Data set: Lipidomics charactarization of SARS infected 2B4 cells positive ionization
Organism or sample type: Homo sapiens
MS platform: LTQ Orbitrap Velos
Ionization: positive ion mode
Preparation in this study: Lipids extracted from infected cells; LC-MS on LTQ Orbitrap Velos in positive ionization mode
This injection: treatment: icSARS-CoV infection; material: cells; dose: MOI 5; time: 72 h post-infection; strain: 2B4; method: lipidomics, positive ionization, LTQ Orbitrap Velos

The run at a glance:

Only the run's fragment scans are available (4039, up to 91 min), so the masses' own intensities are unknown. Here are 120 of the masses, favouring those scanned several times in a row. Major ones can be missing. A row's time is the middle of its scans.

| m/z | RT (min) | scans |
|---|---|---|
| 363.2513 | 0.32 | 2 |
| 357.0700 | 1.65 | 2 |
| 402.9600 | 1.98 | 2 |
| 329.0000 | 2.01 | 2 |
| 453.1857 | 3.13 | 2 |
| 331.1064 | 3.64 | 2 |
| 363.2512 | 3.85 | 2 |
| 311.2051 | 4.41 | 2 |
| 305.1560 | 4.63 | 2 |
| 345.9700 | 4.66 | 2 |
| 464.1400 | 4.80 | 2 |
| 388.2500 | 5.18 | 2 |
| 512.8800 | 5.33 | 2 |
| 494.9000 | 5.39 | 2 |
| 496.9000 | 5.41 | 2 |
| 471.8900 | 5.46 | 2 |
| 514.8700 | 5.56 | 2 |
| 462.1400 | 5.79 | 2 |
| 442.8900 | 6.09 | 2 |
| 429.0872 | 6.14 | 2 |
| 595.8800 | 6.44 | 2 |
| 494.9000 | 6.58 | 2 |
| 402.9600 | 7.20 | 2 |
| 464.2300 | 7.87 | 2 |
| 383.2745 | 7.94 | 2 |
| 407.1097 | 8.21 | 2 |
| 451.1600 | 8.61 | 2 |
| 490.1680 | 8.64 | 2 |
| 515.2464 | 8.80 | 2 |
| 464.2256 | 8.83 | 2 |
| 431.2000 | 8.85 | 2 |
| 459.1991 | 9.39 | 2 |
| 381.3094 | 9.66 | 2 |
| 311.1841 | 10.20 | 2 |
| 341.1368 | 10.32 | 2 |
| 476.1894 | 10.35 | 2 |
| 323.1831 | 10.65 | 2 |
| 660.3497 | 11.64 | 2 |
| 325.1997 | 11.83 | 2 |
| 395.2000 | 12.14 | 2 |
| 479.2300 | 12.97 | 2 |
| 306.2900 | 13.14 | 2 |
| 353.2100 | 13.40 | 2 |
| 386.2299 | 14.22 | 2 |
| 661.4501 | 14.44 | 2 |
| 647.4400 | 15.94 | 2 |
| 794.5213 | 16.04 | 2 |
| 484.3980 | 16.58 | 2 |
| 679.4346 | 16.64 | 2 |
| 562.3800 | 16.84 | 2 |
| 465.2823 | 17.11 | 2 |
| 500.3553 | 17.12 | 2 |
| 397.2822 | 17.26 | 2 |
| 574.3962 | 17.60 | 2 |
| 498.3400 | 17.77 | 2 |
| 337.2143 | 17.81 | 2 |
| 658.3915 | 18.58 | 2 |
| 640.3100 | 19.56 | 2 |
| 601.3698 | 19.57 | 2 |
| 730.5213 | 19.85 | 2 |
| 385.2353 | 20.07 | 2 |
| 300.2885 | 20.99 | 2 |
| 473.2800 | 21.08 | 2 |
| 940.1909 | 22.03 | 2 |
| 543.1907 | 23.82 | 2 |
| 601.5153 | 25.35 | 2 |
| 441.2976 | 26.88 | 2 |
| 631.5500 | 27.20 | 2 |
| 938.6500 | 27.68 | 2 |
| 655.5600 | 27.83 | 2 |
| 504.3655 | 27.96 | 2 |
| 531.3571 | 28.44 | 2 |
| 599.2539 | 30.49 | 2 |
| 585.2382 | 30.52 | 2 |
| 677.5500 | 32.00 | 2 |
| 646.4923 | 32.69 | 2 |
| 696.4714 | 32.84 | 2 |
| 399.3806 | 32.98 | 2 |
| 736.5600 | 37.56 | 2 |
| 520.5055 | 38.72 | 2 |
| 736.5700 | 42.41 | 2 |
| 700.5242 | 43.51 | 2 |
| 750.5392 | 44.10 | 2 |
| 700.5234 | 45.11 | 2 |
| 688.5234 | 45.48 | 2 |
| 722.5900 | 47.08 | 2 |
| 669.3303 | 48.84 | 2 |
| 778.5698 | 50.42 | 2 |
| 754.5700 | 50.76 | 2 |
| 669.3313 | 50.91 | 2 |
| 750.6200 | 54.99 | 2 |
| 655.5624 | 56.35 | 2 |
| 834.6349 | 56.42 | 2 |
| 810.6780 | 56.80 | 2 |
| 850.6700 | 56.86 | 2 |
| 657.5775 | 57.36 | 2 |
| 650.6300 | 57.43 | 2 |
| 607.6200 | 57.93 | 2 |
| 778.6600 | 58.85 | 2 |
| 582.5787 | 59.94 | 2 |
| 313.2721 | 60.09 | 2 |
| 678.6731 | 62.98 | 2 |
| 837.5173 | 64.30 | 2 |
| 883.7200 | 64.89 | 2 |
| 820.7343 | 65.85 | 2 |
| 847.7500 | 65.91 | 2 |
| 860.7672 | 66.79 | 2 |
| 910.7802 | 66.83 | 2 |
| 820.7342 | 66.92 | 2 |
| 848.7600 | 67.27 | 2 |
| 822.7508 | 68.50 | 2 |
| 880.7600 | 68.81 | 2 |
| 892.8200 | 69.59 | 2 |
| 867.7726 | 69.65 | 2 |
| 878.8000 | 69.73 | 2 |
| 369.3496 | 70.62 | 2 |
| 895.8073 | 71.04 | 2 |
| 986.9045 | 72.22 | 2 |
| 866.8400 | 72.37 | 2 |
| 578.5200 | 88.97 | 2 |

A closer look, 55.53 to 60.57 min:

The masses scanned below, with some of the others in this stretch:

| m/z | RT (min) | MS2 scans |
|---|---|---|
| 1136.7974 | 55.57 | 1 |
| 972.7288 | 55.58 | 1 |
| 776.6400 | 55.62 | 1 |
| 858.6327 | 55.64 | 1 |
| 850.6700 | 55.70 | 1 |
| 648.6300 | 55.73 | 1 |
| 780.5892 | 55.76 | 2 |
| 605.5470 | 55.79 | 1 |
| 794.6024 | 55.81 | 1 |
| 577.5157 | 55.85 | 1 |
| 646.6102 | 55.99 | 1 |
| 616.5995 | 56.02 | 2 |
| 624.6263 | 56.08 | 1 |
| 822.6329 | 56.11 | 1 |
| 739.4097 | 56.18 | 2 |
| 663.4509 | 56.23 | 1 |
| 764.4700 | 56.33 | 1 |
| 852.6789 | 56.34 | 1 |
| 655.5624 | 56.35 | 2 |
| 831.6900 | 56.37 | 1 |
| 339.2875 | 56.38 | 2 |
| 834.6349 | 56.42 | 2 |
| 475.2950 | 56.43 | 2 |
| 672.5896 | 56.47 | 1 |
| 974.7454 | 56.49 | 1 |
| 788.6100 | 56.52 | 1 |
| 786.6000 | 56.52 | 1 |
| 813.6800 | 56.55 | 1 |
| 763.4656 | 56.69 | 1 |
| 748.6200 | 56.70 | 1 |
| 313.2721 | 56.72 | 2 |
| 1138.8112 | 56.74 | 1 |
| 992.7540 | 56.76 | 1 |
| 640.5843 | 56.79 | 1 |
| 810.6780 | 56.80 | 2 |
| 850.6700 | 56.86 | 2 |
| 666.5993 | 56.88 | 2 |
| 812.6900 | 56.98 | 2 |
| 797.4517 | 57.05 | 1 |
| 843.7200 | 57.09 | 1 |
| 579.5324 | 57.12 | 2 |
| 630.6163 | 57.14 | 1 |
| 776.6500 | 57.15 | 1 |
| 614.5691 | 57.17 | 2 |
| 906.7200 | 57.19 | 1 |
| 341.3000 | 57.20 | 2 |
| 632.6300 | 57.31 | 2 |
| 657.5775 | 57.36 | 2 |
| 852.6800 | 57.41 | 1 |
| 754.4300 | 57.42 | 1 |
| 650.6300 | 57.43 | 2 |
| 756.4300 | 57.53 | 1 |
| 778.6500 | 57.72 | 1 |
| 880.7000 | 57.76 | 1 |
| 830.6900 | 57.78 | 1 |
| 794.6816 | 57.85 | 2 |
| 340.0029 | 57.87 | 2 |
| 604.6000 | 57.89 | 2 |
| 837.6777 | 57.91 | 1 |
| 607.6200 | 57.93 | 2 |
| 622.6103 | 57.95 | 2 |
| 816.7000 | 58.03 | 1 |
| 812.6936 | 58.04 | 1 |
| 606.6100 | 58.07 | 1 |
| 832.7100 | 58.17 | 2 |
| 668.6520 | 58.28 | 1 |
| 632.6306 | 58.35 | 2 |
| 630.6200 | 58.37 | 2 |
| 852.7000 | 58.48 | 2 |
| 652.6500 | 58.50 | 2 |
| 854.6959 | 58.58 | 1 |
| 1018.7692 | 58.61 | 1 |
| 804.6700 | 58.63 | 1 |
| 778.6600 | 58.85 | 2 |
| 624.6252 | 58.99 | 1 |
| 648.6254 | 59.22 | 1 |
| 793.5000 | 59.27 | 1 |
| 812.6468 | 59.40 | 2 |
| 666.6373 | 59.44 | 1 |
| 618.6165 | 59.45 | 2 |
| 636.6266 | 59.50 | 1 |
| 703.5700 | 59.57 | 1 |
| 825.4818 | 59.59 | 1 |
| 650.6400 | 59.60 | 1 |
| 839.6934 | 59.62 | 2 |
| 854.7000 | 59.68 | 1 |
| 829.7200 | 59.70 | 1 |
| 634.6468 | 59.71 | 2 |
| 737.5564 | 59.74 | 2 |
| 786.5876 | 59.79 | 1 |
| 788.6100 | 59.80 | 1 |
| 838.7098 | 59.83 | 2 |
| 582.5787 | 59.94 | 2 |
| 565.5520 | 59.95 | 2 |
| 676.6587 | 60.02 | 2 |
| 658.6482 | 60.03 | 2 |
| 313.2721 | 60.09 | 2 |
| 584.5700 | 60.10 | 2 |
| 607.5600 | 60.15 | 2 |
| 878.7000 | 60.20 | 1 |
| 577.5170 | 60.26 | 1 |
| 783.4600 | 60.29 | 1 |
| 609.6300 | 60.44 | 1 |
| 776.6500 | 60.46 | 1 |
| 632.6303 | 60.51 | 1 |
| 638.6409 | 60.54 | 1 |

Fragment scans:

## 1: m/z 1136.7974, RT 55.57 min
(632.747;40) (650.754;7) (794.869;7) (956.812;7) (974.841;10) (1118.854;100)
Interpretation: Best ion formula, uncertain: C60H114NO18+. This scan alone may not settle the call. Some main peaks are unassigned, so the spectrum may be mixed.

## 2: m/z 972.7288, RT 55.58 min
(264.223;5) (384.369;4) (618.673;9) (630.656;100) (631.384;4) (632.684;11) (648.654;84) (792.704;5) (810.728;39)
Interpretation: Best ion formula, uncertain: C54H102NO13+. This scan alone may not settle the call.
Peak assignments:
- m/z 648.654 C47H84+•
- m/z 792.704 C49H94NO6+ (C5H8O7 lost)

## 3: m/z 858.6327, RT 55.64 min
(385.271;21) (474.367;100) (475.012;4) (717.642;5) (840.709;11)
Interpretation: Ion formula C51H89NO7P+; adduct and structure open. Likely class: Glycerophospholipids. This scan alone may not settle the call.
Peak assignments:
- m/z 474.367 C26H53NO4P+

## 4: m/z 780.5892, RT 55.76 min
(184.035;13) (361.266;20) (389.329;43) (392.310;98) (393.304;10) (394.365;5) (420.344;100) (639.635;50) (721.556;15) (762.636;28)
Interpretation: Ion formula C45H83NO7P+; adduct and structure open. This scan alone may not settle the call.

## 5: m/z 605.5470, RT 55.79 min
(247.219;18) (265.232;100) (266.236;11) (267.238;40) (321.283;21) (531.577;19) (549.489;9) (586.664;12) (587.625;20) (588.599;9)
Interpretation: Ion formula C39H73O4+; adduct and structure open. This scan alone may not settle the call.

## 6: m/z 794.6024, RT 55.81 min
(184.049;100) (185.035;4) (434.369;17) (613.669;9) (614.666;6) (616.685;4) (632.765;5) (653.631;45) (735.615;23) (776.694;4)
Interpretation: Best ion formula, uncertain: C46H85NO7P+. This scan alone may not settle the call.

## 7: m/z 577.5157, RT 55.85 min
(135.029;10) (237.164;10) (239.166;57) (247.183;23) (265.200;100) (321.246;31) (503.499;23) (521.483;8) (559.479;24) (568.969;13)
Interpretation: Best ion formula, uncertain: C37H69O4+. This scan alone may not settle the call.

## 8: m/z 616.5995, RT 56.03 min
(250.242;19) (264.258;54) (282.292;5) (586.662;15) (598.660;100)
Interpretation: Ion formula C41H78NO2+; adduct and structure open. This scan alone may not settle the call. Some main peaks are unassigned, so the spectrum may be mixed.

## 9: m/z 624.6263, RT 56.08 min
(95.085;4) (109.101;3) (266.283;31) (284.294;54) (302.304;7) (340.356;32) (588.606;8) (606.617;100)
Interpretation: C40H82NO3+; most likely C40H81NO3 as [M+H]+. No structure assigned.
Peak assignments:
- m/z 266.283 C18H36N+
- m/z 284.294 C18H38NO+
- m/z 302.304 C18H40NO2+
- m/z 340.356 C22H46NO+
- m/z 588.606 C40H78NO+ (2 H2O lost)
- m/z 606.617 C40H80NO2+ (H2O lost)

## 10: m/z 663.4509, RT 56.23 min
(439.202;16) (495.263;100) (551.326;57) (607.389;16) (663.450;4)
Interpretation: [M+H]+ of C42H63O4P; probably Tris(2,4-di-tert-butylphenyl)phosphate, CC(C)(C)c1ccc(OP(=O)(Oc2ccc(C(C)(C)C)cc2C(C)(C)C)Oc2ccc(C(C)(C)C)cc2C(C)(C)C)c(C(C)(C)C)c1 or a near isomer.
Peak assignments:
- m/z 439.202 C26H32O4P+
- m/z 495.263 C30H40O4P+ (C12H24 lost)
- m/z 551.326 C34H48O4P+ (C8H16 lost)
- m/z 607.389 C38H56O4P+ (C4H8 lost)
- m/z 663.450 precursor
Ranked candidates for C42H63O4P [M+H]+:
- Tris(2,4-di-tert-butylphenyl)phosphate, CC(C)(C)c1ccc(OP(=O)(Oc2ccc(C(C)(C)C)cc2C(C)(C)C)Oc2ccc(C(C)(C)C)cc2C(C)(C)C)c(C(C)(C)C)c1, p=0.40
- tris(3,5-ditert-butylphenyl) phosphate, CC(C)(C)c1cc(OP(=O)(Oc2cc(C(C)(C)C)cc(C(C)(C)C)c2)Oc2cc(C(C)(C)C)cc(C(C)(C)C)c2)cc(C(C)(C)C)c1, p=0.04
- something else, p=0.56

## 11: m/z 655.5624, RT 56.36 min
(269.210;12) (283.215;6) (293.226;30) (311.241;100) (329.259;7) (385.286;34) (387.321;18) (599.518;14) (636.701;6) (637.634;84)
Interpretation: Ion formula C43H75O4+; adduct and structure open. This scan alone may not settle the call. Some main peaks are unassigned, so the spectrum may be mixed.

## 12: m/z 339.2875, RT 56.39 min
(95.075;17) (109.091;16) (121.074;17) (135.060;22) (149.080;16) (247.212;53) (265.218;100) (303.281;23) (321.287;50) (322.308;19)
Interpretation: Ion formula C21H39O3+; adduct and structure open. This scan alone may not settle the call. Some main peaks are unassigned, so the spectrum may be mixed.

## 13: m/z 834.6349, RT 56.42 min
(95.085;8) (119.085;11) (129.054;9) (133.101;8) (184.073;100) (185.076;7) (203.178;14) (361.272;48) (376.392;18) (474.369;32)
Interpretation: Ion formula C49H89NO7P+; adduct and structure open.
Peak assignments:
- m/z 95.085 C7H11+
- m/z 119.085 C9H11+
- m/z 129.054 C6H9O3+
- m/z 133.101 C10H13+
- m/z 184.073 C5H15NO4P+
- m/z 203.178 C15H23+
- m/z 361.272 C23H37O3+
- m/z 376.392 C26H50N+
- m/z 474.369 C26H53NO4P+

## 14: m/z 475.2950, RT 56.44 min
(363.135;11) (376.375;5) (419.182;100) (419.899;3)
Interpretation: Ion formula C28H44O4P+; adduct and structure open. This scan alone may not settle the call. Some main peaks are unassigned, so the spectrum may be mixed.

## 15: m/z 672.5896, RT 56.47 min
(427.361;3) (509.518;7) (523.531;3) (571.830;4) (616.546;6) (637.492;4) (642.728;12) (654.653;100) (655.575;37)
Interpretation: Best ion formula, uncertain: C43H78NO4+. Another ion of the same compound would help confirm this. Some main peaks are unassigned, so the spectrum may be mixed.

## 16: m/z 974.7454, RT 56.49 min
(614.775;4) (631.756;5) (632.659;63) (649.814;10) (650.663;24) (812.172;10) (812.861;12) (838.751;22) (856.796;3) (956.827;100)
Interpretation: Best ion formula, uncertain: C54H104NO13+. This scan alone may not settle the call. Some main peaks are unassigned, so the spectrum may be mixed.

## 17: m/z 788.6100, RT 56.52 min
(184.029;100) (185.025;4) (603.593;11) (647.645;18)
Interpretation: Best ion formula, uncertain: C44H87NO8P+. This scan alone may not settle the call.

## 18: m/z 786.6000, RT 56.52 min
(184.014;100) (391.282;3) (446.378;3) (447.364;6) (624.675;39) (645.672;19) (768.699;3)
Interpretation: Best ion formula, uncertain: C44H85NO8P+. This scan alone may not settle the call.

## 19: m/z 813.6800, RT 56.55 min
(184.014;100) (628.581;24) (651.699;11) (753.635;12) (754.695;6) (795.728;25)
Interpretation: C47H94N2O6P+; most likely C47H93N2O6P as [M+H]+. No structure assigned. This scan alone may not settle the call.
Peak assignments:
- m/z 184.014 C7H7NO3P+
- m/z 651.699 C44H91O2+ (C3H3N2O4P lost)

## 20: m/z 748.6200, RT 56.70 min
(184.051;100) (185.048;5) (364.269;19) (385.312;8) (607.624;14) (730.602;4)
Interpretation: Best ion formula, uncertain: C42H87NO7P+. This scan alone may not settle the call.

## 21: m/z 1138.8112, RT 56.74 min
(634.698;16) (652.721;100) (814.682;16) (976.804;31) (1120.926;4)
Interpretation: Best ion formula, uncertain: C60H116NO18+. This scan alone may not settle the call.

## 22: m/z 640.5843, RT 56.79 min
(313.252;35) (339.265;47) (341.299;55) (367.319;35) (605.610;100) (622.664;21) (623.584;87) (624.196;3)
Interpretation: Best ion formula, uncertain: C39H78NO5+. This scan alone may not settle the call.
Peak assignments:
- m/z 313.252 C22H33O+
- m/z 339.265 C24H35O+
- m/z 367.319 C23H43O3+

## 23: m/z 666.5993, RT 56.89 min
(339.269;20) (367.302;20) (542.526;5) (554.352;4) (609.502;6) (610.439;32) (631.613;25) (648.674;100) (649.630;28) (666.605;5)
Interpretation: Best ion formula, uncertain: C41H80NO5+. Some main peaks are unassigned, so the spectrum may be mixed.

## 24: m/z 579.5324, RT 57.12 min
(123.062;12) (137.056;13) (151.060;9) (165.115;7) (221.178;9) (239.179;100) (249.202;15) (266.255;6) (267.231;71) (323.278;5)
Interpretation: Best ion formula, uncertain: C37H71O4+.
Peak assignments:
- m/z 239.179 C18H23+
- m/z 267.231 C17H31O2+

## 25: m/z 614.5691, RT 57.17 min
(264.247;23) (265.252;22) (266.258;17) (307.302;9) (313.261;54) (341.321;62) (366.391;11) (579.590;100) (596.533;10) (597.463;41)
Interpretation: Best ion formula, uncertain: C37H76NO5+. This scan alone may not settle the call.

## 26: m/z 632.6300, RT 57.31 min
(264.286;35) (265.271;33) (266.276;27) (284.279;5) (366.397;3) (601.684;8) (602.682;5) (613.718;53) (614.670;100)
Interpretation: Ion formula C42H82NO2+; adduct and structure open. This scan alone may not settle the call. Some main peaks are unassigned, so the spectrum may be mixed.

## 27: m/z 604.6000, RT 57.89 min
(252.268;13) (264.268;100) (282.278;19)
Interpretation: Ion formula C40H78NO2+; adduct and structure open. Likely class: Sphingolipids.
Peak assignments:
- m/z 252.268 C17H34N+
- m/z 264.268 C18H34N+
- m/z 282.278 C18H36NO+

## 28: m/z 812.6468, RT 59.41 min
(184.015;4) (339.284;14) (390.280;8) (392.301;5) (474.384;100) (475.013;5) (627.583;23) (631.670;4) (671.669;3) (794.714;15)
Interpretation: Ion formula C47H91NO7P+; adduct and structure open. This scan alone may not settle the call.

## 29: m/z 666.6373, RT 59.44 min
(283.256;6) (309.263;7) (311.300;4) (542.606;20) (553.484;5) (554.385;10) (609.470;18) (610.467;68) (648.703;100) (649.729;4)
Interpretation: Ion formula C42H84NO4+; adduct and structure open. This scan alone may not settle the call. Some main peaks are unassigned, so the spectrum may be mixed.

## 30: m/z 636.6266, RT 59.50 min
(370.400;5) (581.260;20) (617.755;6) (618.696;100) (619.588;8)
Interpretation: Ion formula C41H82NO3+; adduct and structure open. This scan alone may not settle the call.

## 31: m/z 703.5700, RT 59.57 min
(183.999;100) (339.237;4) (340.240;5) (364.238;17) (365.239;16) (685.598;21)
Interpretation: Ranked ion formulas (unconfirmed): C39H80N2O6P+ 0.41.

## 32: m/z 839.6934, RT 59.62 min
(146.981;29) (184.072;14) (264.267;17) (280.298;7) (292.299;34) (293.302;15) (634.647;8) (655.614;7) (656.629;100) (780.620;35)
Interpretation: C47H97N2NaO6P+; most likely C47H97N2O6P as [M+Na]+. No structure assigned.
Peak assignments:
- m/z 146.981 C2H5NaO4P+
- m/z 264.267 C18H34N+
- m/z 280.298 C19H38N+
- m/z 292.299 C20H38N+
- m/z 634.647 C42H84NO2+
- m/z 780.620 C44H88NNaO6P+ (C3H9N lost)

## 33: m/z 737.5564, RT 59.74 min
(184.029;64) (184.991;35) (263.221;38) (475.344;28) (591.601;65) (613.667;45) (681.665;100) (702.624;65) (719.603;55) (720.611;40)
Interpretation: Best ion formula, uncertain: C42H78N2O6P+. This scan alone may not settle the call. Some main peaks are unassigned, so the spectrum may be mixed.

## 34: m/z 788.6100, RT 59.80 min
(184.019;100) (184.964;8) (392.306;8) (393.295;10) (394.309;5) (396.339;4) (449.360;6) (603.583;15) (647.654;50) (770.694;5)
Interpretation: Best ion formula, uncertain: C44H87NO8P+. This scan alone may not settle the call. Some main peaks are unassigned, so the spectrum may be mixed.

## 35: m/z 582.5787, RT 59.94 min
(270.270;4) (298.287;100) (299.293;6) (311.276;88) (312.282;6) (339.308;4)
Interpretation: Ion formula C37H76NO3+; adduct and structure open. This scan alone may not settle the call.

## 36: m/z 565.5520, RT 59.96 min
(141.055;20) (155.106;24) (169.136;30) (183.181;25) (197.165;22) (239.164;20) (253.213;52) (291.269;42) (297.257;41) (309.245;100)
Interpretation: Ion formula C37H73O3+; adduct and structure open. Another ion of the same compound would help confirm this.

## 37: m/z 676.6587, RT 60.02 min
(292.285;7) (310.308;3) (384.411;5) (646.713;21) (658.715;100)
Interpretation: Ion formula C44H86NO3+; adduct and structure open. This scan alone may not settle the call. Some main peaks are unassigned, so the spectrum may be mixed.

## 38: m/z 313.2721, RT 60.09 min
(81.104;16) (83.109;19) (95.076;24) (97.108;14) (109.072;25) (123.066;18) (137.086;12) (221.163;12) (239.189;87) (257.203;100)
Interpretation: Ion formula C19H37O3+; adduct and structure open. This scan alone may not settle the call. Some main peaks are unassigned, so the spectrum may be mixed.

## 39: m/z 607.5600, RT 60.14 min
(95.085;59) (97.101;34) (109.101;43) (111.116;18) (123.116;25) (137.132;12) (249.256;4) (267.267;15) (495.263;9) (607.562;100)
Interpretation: Ion formula C39H75O4+; adduct and structure open.
Peak assignments:
- m/z 95.085 C7H11+
- m/z 97.101 C7H13+
- m/z 109.101 C8H13+
- m/z 111.116 C8H15+
- m/z 123.116 C9H15+
- m/z 137.132 C10H17+
- m/z 249.256 C18H33+
- m/z 267.267 C18H35O+
- m/z 607.562 precursor

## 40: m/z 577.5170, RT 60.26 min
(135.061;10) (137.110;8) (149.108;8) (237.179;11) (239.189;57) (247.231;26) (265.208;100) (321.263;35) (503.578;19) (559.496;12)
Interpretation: Best ion formula, uncertain: C37H69O4+. This scan alone may not settle the call. Some main peaks are unassigned, so the spectrum may be mixed.

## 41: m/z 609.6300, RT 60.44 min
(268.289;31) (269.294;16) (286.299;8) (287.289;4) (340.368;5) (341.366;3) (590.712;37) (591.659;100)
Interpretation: Likely inorganic or metal-containing ion. This scan alone may not settle the call.

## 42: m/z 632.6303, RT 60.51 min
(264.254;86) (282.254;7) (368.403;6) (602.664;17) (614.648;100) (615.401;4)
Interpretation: Ion formula C42H82NO2+; adduct and structure open. This scan alone may not settle the call. Some main peaks are unassigned, so the spectrum may be mixed.

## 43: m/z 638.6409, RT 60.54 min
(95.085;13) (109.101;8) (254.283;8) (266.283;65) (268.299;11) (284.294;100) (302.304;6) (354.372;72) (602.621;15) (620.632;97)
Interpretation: Probably Cer 41:0;O2, C41H83NO3, as [M+H]+.
Peak assignments:
- m/z 95.085 C7H11+
- m/z 109.101 C8H13+
- m/z 254.283 C17H36N+
- m/z 266.283 C18H36N+
- m/z 268.299 C18H38N+
- m/z 284.294 C18H38NO+
- m/z 302.304 C18H40NO2+
- m/z 354.372 C23H48NO+
- m/z 602.621 C41H80NO+ (2 H2O lost)
- m/z 620.632 C41H82NO2+ (H2O lost)

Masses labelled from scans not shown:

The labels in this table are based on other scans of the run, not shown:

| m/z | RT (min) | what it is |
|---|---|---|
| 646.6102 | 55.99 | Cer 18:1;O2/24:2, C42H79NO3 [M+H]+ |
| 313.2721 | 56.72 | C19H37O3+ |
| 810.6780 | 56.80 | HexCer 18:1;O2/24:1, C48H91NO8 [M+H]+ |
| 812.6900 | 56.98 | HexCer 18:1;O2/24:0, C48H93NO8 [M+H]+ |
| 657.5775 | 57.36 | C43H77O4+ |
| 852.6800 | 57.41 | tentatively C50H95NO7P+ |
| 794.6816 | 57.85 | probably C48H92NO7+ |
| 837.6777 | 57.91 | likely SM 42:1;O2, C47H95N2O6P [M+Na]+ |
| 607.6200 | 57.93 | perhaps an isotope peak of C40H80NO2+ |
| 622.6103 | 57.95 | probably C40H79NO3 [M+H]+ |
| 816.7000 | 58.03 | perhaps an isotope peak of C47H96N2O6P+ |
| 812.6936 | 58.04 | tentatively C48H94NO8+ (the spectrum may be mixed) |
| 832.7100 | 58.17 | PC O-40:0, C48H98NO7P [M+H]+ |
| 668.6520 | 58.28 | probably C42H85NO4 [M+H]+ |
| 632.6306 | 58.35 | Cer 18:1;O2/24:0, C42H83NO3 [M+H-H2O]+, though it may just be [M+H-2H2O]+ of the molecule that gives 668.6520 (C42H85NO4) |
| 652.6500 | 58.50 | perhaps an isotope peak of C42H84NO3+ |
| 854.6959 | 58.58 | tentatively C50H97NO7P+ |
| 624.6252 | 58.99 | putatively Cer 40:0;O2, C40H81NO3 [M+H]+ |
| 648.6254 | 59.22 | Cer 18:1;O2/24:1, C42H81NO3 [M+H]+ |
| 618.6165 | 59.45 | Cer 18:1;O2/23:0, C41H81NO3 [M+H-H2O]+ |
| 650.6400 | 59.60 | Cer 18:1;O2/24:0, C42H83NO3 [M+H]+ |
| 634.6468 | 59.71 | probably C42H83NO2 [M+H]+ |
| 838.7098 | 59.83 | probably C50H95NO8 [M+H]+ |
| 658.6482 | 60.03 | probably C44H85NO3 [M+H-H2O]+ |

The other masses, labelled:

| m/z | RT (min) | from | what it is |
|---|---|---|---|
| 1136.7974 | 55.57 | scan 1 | tentatively C60H114NO18+ (the spectrum may be mixed) |
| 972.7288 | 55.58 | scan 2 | tentatively C54H102NO13+ |
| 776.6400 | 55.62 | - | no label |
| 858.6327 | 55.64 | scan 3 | probably C51H89NO7P+ |
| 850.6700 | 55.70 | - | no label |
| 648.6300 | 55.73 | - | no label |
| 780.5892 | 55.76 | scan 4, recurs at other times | probably C45H83NO7P+ (perhaps background, or a peak's tail) |
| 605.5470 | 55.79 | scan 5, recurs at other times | probably C39H73O4+ (perhaps background, or a peak's tail) |
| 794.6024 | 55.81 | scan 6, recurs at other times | tentatively C46H85NO7P+ (perhaps background, or a peak's tail) |
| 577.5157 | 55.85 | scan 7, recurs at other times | tentatively C37H69O4+ (perhaps background, or a peak's tail) |
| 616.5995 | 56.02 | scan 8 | probably C41H78NO2+ (the spectrum may be mixed) |
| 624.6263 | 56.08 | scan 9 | probably C40H81NO3 [M+H]+ |
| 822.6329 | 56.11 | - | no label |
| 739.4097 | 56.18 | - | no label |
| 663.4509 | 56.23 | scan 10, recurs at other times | likely Tris(2,4-di-tert-butylphenyl)phosphate or an isomer, C42H63O4P [M+H]+, usually a lab contaminant (perhaps background, or a peak's tail) |
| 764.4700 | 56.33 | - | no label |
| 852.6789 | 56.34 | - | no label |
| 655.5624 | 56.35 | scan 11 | probably C43H75O4+ (the spectrum may be mixed) |
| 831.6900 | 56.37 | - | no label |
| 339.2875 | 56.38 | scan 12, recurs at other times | probably C21H39O3+ (the spectrum may be mixed) (perhaps background, or a peak's tail) |
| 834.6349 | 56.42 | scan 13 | C49H89NO7P+ |
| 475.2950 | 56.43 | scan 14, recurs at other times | probably C28H44O4P+ (the spectrum may be mixed) (perhaps background, or a peak's tail) |
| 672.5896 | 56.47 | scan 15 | tentatively C43H78NO4+ (the spectrum may be mixed) |
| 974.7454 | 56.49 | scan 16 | tentatively C54H104NO13+ (the spectrum may be mixed) |
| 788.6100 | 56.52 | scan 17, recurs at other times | tentatively C44H87NO8P+ (perhaps background, or a peak's tail) |
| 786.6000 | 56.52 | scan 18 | tentatively C44H85NO8P+ |
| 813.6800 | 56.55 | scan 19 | probably C47H93N2O6P [M+H]+ |
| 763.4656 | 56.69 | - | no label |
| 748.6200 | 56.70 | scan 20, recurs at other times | tentatively C42H87NO7P+ (perhaps background, or a peak's tail) |
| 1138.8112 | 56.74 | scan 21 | tentatively C60H116NO18+ |
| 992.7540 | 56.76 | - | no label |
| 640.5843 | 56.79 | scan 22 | tentatively C39H78NO5+ |
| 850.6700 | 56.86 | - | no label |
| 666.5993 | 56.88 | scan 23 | tentatively C41H80NO5+ (the spectrum may be mixed) |
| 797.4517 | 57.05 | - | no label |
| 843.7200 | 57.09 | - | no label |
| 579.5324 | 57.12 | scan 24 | tentatively C37H71O4+ |
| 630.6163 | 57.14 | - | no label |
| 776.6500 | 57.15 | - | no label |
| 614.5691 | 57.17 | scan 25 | tentatively C37H76NO5+ |
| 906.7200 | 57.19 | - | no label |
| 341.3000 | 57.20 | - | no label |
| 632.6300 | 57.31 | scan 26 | probably C42H82NO2+ (the spectrum may be mixed) |
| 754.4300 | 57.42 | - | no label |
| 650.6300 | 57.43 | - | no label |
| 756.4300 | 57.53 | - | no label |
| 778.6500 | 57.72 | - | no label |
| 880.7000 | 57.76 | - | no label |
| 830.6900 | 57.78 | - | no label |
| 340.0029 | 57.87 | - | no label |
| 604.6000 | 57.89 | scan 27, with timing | probably [M+H-H2O]+ of the molecule that gives 622.6103 (C40H79NO3) |
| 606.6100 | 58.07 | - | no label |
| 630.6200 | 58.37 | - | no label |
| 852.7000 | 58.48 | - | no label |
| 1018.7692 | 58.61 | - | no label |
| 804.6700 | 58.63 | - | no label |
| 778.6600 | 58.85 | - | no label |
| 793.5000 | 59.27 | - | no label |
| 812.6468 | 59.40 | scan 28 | probably C47H91NO7P+ |
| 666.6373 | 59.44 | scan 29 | probably C42H84NO4+ (the spectrum may be mixed) |
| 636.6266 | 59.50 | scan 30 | probably C41H82NO3+ |
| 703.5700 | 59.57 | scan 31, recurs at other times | no label (perhaps background, or a peak's tail) |
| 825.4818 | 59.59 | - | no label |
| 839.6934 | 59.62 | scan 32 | probably C47H97N2O6P [M+Na]+ |
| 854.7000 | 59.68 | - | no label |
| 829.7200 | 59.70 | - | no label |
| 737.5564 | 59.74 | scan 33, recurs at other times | tentatively C42H78N2O6P+ (the spectrum may be mixed) (perhaps background, or a peak's tail) |
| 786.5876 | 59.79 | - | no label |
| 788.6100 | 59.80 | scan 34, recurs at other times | tentatively C44H87NO8P+ (the spectrum may be mixed) (perhaps background, or a peak's tail) |
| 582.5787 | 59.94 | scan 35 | probably C37H76NO3+ |
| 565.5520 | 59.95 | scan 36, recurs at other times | probably C37H73O3+ (perhaps background, or a peak's tail) |
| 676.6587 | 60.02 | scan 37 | probably C44H86NO3+ (the spectrum may be mixed) |
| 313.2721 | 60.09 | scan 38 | probably C19H37O3+ (the spectrum may be mixed) |
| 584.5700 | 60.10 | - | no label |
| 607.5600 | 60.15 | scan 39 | C39H75O4+ |
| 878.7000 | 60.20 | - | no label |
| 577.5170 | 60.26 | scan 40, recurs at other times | tentatively C37H69O4+ (the spectrum may be mixed) (perhaps background, or a peak's tail) |
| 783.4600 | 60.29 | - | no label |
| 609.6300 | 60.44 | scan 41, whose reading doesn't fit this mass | no label |
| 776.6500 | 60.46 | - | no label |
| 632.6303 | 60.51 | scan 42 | probably C42H82NO2+ (the spectrum may be mixed) |
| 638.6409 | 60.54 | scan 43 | likely Cer 41:0;O2, C41H83NO3 [M+H]+ |

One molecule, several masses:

- At 57.95 min, 2 masses probably come from one molecule, C40H79NO3: 622.6103 [M+H]+ and 604.6000 [M+H-H2O]+.